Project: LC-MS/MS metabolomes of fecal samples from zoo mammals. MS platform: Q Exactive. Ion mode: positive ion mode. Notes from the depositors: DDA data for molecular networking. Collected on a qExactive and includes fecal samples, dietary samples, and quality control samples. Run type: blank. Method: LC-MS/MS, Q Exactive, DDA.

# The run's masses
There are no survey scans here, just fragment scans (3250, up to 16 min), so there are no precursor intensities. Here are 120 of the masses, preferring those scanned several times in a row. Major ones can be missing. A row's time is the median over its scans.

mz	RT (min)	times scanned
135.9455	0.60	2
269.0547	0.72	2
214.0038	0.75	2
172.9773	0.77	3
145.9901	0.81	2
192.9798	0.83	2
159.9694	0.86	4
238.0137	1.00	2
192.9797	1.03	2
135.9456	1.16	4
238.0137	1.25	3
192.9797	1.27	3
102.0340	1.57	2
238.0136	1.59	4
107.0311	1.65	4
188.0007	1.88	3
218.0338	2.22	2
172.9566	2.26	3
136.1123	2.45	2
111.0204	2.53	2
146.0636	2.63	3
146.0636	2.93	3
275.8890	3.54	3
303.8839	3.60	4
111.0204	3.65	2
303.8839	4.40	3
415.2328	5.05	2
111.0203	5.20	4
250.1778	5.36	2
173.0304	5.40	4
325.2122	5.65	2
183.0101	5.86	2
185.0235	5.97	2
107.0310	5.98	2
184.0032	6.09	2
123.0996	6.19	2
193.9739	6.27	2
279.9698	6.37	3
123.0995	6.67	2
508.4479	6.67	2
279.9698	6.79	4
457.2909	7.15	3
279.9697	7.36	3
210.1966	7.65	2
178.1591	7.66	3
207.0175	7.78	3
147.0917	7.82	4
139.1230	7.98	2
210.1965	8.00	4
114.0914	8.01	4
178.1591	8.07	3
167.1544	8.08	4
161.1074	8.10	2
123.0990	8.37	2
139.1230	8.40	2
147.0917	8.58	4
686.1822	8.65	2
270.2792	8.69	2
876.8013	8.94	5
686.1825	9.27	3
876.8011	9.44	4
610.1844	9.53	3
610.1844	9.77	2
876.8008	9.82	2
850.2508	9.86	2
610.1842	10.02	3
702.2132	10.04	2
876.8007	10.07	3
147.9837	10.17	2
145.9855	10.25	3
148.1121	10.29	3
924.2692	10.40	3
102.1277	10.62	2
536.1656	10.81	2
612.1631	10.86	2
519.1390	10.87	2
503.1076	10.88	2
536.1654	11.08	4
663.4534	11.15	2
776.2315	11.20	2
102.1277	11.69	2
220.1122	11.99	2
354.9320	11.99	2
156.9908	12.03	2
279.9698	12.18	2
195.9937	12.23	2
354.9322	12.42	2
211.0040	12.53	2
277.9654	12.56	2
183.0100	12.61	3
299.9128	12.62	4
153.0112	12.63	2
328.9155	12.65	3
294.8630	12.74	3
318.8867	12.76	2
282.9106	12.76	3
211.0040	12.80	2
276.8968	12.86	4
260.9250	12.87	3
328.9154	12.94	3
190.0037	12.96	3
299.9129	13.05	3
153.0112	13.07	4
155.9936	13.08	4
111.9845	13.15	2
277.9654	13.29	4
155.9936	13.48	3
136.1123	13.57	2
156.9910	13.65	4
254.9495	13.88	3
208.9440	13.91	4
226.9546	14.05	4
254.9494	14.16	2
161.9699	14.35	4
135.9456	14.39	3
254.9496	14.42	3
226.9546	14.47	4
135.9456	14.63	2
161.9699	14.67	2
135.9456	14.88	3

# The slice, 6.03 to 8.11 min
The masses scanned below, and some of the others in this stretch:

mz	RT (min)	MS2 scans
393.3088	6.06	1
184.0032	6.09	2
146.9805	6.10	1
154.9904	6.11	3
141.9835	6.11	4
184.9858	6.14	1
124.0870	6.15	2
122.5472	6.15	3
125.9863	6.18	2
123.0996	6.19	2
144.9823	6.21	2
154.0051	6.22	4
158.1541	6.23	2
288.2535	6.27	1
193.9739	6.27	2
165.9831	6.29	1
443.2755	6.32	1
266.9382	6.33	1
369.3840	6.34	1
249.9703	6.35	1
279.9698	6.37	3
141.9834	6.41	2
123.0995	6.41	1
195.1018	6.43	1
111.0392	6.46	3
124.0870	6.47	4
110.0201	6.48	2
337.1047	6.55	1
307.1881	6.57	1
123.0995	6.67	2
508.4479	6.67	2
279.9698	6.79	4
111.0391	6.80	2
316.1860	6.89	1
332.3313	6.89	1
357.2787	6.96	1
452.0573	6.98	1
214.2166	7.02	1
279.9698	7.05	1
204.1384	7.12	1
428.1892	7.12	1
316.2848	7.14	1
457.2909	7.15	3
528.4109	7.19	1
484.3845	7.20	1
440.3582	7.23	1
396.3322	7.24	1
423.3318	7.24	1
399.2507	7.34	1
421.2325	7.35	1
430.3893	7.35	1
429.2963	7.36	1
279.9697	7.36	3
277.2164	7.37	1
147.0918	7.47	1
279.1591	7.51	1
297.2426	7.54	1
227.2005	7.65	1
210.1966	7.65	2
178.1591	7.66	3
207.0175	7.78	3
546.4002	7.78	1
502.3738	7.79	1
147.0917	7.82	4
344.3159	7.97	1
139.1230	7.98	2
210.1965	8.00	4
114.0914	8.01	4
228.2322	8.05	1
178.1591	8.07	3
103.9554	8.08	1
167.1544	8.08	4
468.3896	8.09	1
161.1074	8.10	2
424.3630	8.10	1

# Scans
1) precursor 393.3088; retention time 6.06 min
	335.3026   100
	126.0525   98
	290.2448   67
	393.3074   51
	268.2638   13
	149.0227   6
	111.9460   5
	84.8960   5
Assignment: [M+Na]+ of C21H42N2O3; probably Myristamidopropyl betaine, CCCCCCCCCCCCCC(=O)NCCC[N+](C)(C)CC(=O)[O-] or a near isomer. Class: Carboxylic acids and derivatives.
Annotated peaks: 126.0525: C4H9NNaO2+; 268.2638: C17H34NO+; 290.2448: C17H33NNaO+; 335.3026: C19H40N2NaO+ loss of C2H2O2; 393.3074: C21H42N2NaO3+ precursor

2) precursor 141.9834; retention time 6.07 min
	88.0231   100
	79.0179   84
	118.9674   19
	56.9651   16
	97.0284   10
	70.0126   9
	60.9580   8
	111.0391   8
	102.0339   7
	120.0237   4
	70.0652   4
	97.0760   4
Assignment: Reads as inorganic or metal-containing ion. This scan alone may not settle the call.

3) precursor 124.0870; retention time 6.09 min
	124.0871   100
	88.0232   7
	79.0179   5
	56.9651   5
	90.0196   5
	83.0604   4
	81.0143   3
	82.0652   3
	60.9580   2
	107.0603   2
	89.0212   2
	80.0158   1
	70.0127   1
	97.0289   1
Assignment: Ion formula probably C6H10N3+.

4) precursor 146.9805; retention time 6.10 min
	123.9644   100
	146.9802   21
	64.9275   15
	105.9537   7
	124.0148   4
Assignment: Reads as inorganic or metal-containing ion.

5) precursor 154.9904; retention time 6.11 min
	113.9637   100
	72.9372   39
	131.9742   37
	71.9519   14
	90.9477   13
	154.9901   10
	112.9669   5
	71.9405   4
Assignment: Reads as inorganic or metal-containing ion.

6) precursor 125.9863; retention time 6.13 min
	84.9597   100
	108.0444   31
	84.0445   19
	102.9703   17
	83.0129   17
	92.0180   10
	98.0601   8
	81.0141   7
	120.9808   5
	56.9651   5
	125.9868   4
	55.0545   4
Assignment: Reads as calcium adduct ion (CaC3H4NO2+).

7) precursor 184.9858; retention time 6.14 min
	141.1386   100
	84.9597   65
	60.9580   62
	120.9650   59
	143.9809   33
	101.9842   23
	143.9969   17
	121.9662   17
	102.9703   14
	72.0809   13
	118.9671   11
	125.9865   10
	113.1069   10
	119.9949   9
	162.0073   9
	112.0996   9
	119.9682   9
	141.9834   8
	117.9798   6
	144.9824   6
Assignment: Reads as inorganic or metal-containing ion.

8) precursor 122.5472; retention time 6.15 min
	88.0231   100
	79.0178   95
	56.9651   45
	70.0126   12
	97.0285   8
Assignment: Unknown.

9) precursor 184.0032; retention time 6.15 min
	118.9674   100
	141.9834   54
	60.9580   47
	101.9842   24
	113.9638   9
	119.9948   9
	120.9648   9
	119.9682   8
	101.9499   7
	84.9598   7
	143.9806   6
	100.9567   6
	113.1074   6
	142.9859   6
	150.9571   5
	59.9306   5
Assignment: Reads as inorganic or metal-containing ion.

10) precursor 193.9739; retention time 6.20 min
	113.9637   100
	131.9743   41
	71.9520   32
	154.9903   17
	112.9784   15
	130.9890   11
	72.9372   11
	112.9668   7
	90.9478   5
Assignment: Reads as inorganic or metal-containing ion.

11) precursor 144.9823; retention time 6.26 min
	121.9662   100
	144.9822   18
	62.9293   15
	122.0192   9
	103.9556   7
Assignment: Reads as inorganic or metal-containing ion.

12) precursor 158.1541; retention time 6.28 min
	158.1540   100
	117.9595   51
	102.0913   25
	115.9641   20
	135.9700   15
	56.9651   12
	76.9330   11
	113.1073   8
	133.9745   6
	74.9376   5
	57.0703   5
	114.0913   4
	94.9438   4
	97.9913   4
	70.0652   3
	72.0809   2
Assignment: Ion formula probably C9H20NO+. The call may need more than this one scan.

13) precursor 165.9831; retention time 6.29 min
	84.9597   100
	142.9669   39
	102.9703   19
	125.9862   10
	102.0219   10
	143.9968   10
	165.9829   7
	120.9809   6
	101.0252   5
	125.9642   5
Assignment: Reads as inorganic or metal-containing ion.

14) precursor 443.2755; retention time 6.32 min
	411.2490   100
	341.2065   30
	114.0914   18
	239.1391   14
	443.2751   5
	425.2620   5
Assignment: Ion formula probably C22H39N2O7+.
Annotated peaks: 114.0914: C6H12NO+; 239.1391: C12H19N2O3+; 341.2065: C17H29N2O5+; 411.2490: C21H35N2O6+ loss of CH4O; 443.2751: C22H39N2O7+ precursor

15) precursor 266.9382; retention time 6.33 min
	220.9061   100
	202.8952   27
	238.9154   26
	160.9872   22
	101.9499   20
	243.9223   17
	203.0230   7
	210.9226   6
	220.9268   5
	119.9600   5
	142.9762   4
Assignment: Reads as inorganic or metal-containing ion.

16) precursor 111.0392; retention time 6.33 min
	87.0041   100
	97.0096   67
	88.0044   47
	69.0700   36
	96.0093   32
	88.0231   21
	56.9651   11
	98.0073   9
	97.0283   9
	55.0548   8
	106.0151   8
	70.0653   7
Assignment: Unknown.

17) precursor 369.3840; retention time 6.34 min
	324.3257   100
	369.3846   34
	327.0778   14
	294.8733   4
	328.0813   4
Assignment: Precursor loses C2H7N to 324.3257. Ranked ion formulas (unconfirmed): C23H49N2O+, score 0.46.

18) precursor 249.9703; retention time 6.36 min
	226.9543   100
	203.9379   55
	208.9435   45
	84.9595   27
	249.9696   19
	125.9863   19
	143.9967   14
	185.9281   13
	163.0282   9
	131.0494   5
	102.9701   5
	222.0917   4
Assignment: Reads as inorganic or metal-containing ion.

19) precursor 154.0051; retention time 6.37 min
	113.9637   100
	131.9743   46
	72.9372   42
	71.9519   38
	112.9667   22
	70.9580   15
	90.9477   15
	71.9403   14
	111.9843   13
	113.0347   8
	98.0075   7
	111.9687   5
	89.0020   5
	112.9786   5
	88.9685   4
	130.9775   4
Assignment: Reads as inorganic or metal-containing ion.

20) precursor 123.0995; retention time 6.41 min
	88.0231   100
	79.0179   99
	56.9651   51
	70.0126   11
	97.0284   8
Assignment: No annotation.

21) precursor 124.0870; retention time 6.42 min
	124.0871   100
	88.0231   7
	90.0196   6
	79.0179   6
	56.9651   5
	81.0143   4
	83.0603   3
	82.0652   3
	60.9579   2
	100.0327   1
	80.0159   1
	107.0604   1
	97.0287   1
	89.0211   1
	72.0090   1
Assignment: Precursor loses NH3 to 107.0604.

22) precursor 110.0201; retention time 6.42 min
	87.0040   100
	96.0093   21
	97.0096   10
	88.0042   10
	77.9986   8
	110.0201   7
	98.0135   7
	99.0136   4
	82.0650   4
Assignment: Reads as inorganic or metal-containing ion. This scan alone may not settle the call.

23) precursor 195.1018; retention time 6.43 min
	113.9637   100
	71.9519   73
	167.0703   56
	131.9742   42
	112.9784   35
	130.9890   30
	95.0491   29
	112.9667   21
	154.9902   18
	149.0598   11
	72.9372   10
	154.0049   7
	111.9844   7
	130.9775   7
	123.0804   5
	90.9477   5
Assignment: Ion formula C11H15O3+; adduct and structure open. Much of the strong signal is not assigned to this ion.

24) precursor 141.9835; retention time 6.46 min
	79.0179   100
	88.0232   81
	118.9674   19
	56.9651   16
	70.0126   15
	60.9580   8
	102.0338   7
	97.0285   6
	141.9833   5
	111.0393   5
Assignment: Reads as inorganic or metal-containing ion. This scan alone may not settle the call.

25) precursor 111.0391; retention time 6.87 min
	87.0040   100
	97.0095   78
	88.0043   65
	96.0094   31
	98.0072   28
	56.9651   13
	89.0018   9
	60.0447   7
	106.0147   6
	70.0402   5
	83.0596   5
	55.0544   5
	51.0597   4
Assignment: No annotation.

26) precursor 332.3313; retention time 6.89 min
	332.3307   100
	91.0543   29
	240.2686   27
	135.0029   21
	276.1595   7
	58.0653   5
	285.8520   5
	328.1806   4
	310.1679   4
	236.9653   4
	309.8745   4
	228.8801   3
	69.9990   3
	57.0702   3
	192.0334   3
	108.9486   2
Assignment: [M]+ of C23H42N; a weak lead is Benzyl-dimethyl-tetradecylammonium, CCCCCCCCCCCCCC[N+](C)(C)Cc1ccccc1 or something close to it. Class: Benzene and substituted derivatives.
Annotated peaks: 57.0702: C4H9+; 58.0653: C3H8N+; 91.0543: C7H7+; 240.2686: C16H34N+ loss of C7H8; 332.3307: C23H42N+ precursor
Possible structures for C23H42N [M]+ (probability): 39% Benzyl-dimethyl-tetradecylammonium, CCCCCCCCCCCCCC[N+](C)(C)Cc1ccccc1; 61% other

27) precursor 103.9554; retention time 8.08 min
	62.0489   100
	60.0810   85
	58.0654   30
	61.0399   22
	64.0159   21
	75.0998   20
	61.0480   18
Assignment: No confident match or formula.

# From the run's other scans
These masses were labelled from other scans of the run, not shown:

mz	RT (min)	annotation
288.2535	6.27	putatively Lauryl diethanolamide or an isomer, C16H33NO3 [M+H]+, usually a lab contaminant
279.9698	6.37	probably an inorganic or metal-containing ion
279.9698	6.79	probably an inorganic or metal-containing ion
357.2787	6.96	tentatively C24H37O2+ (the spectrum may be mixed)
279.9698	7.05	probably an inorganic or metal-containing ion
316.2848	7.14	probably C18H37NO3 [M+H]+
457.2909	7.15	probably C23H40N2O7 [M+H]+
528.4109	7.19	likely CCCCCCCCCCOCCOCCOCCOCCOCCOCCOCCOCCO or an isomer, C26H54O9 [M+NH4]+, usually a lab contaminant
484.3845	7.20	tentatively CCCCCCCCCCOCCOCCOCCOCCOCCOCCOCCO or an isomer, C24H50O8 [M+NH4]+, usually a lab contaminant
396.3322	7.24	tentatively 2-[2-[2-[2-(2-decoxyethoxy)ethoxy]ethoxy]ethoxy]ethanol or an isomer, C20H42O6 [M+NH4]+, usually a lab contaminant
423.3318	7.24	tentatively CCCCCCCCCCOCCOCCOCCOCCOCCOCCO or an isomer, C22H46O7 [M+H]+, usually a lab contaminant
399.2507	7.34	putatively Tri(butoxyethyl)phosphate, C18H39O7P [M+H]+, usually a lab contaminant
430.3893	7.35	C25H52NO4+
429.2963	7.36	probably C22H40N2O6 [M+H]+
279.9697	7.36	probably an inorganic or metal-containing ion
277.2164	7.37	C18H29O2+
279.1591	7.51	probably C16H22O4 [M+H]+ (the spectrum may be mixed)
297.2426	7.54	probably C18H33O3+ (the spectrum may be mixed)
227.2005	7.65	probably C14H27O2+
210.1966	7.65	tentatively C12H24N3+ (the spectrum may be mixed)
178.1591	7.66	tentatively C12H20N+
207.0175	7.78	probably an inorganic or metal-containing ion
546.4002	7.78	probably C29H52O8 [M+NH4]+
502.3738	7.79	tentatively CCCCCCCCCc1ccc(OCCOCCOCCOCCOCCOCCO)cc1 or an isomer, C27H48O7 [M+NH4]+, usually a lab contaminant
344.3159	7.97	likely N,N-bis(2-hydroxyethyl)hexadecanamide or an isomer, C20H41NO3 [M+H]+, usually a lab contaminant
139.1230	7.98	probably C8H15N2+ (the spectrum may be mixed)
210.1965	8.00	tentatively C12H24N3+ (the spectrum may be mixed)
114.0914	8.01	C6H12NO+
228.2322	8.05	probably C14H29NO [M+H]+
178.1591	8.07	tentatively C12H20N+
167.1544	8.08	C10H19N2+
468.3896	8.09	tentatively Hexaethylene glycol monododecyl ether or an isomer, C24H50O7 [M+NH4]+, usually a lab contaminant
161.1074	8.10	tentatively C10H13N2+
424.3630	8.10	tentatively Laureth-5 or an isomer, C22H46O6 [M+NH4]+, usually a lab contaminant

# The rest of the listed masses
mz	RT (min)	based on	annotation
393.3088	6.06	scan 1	likely Myristamidopropyl betaine or an isomer, C21H42N2O3 [M+Na]+, usually a lab contaminant
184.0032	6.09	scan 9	probably an inorganic or metal-containing ion
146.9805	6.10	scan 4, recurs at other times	probably an inorganic or metal-containing ion (perhaps background, or a peak's tail)
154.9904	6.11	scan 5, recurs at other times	probably an inorganic or metal-containing ion (perhaps background, or a peak's tail)
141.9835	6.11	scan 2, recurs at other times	probably an inorganic or metal-containing ion (perhaps background, or a peak's tail)
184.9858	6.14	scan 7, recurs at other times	probably an inorganic or metal-containing ion (perhaps background, or a peak's tail)
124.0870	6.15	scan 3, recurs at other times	tentatively C6H10N3+ (perhaps background, or a peak's tail)
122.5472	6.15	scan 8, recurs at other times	unknown (perhaps background, or a peak's tail)
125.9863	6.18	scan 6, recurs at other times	probably a calcium adduct ion (perhaps background, or a peak's tail)
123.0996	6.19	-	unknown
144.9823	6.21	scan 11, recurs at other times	probably an inorganic or metal-containing ion (perhaps background, or a peak's tail)
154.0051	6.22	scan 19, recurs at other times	probably an inorganic or metal-containing ion (perhaps background, or a peak's tail)
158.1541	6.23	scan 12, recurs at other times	tentatively C9H20NO+ (perhaps background, or a peak's tail)
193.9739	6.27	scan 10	probably an inorganic or metal-containing ion
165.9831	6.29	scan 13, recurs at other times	probably an inorganic or metal-containing ion (perhaps background, or a peak's tail)
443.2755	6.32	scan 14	tentatively C22H39N2O7+
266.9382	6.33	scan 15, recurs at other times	probably an inorganic or metal-containing ion (perhaps background, or a peak's tail)
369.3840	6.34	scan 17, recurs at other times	unknown (perhaps background, or a peak's tail)
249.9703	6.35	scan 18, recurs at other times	probably an inorganic or metal-containing ion (perhaps background, or a peak's tail)
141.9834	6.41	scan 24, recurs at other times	probably an inorganic or metal-containing ion (perhaps background, or a peak's tail)
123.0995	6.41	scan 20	unknown
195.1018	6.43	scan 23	probably C11H15O3+ (the spectrum may be mixed)
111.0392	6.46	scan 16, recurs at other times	unknown (perhaps background, or a peak's tail)
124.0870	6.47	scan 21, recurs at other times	unknown (perhaps background, or a peak's tail)
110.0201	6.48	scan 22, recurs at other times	probably an inorganic or metal-containing ion (perhaps background, or a peak's tail)
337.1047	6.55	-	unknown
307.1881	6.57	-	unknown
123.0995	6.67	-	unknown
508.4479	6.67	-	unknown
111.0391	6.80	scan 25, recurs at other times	unknown (perhaps background, or a peak's tail)
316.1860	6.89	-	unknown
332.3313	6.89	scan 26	tentatively Benzyl-dimethyl-tetradecylammonium or an isomer, C23H42N [M]+, usually a lab contaminant
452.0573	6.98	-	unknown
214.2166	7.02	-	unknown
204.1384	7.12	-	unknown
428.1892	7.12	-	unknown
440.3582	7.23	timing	probably [M+NH4]+ of the molecule that gives 423.3318 (tentatively CCCCCCCCCCOCCOCCOCCOCCOCCOCCO or an isomer), usually a lab contaminant
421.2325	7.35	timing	probably [M+Na]+ of the molecule that gives 399.2507 (putatively Tri(butoxyethyl)phosphate), usually a lab contaminant
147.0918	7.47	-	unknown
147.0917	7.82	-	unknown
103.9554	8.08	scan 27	unknown

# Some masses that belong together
- At 7.24 min, 2 masses probably come from one molecule, tentatively CCCCCCCCCCOCCOCCOCCOCCOCCOCCO or an isomer (C22H46O7), usually a lab contaminant: 423.3318 [M+H]+ and 440.3582 [M+NH4]+.
- At 7.34 min, 2 masses probably come from one molecule, putatively Tri(butoxyethyl)phosphate (C18H39O7P), usually a lab contaminant: 399.2507 [M+H]+ and 421.2325 [M+Na]+.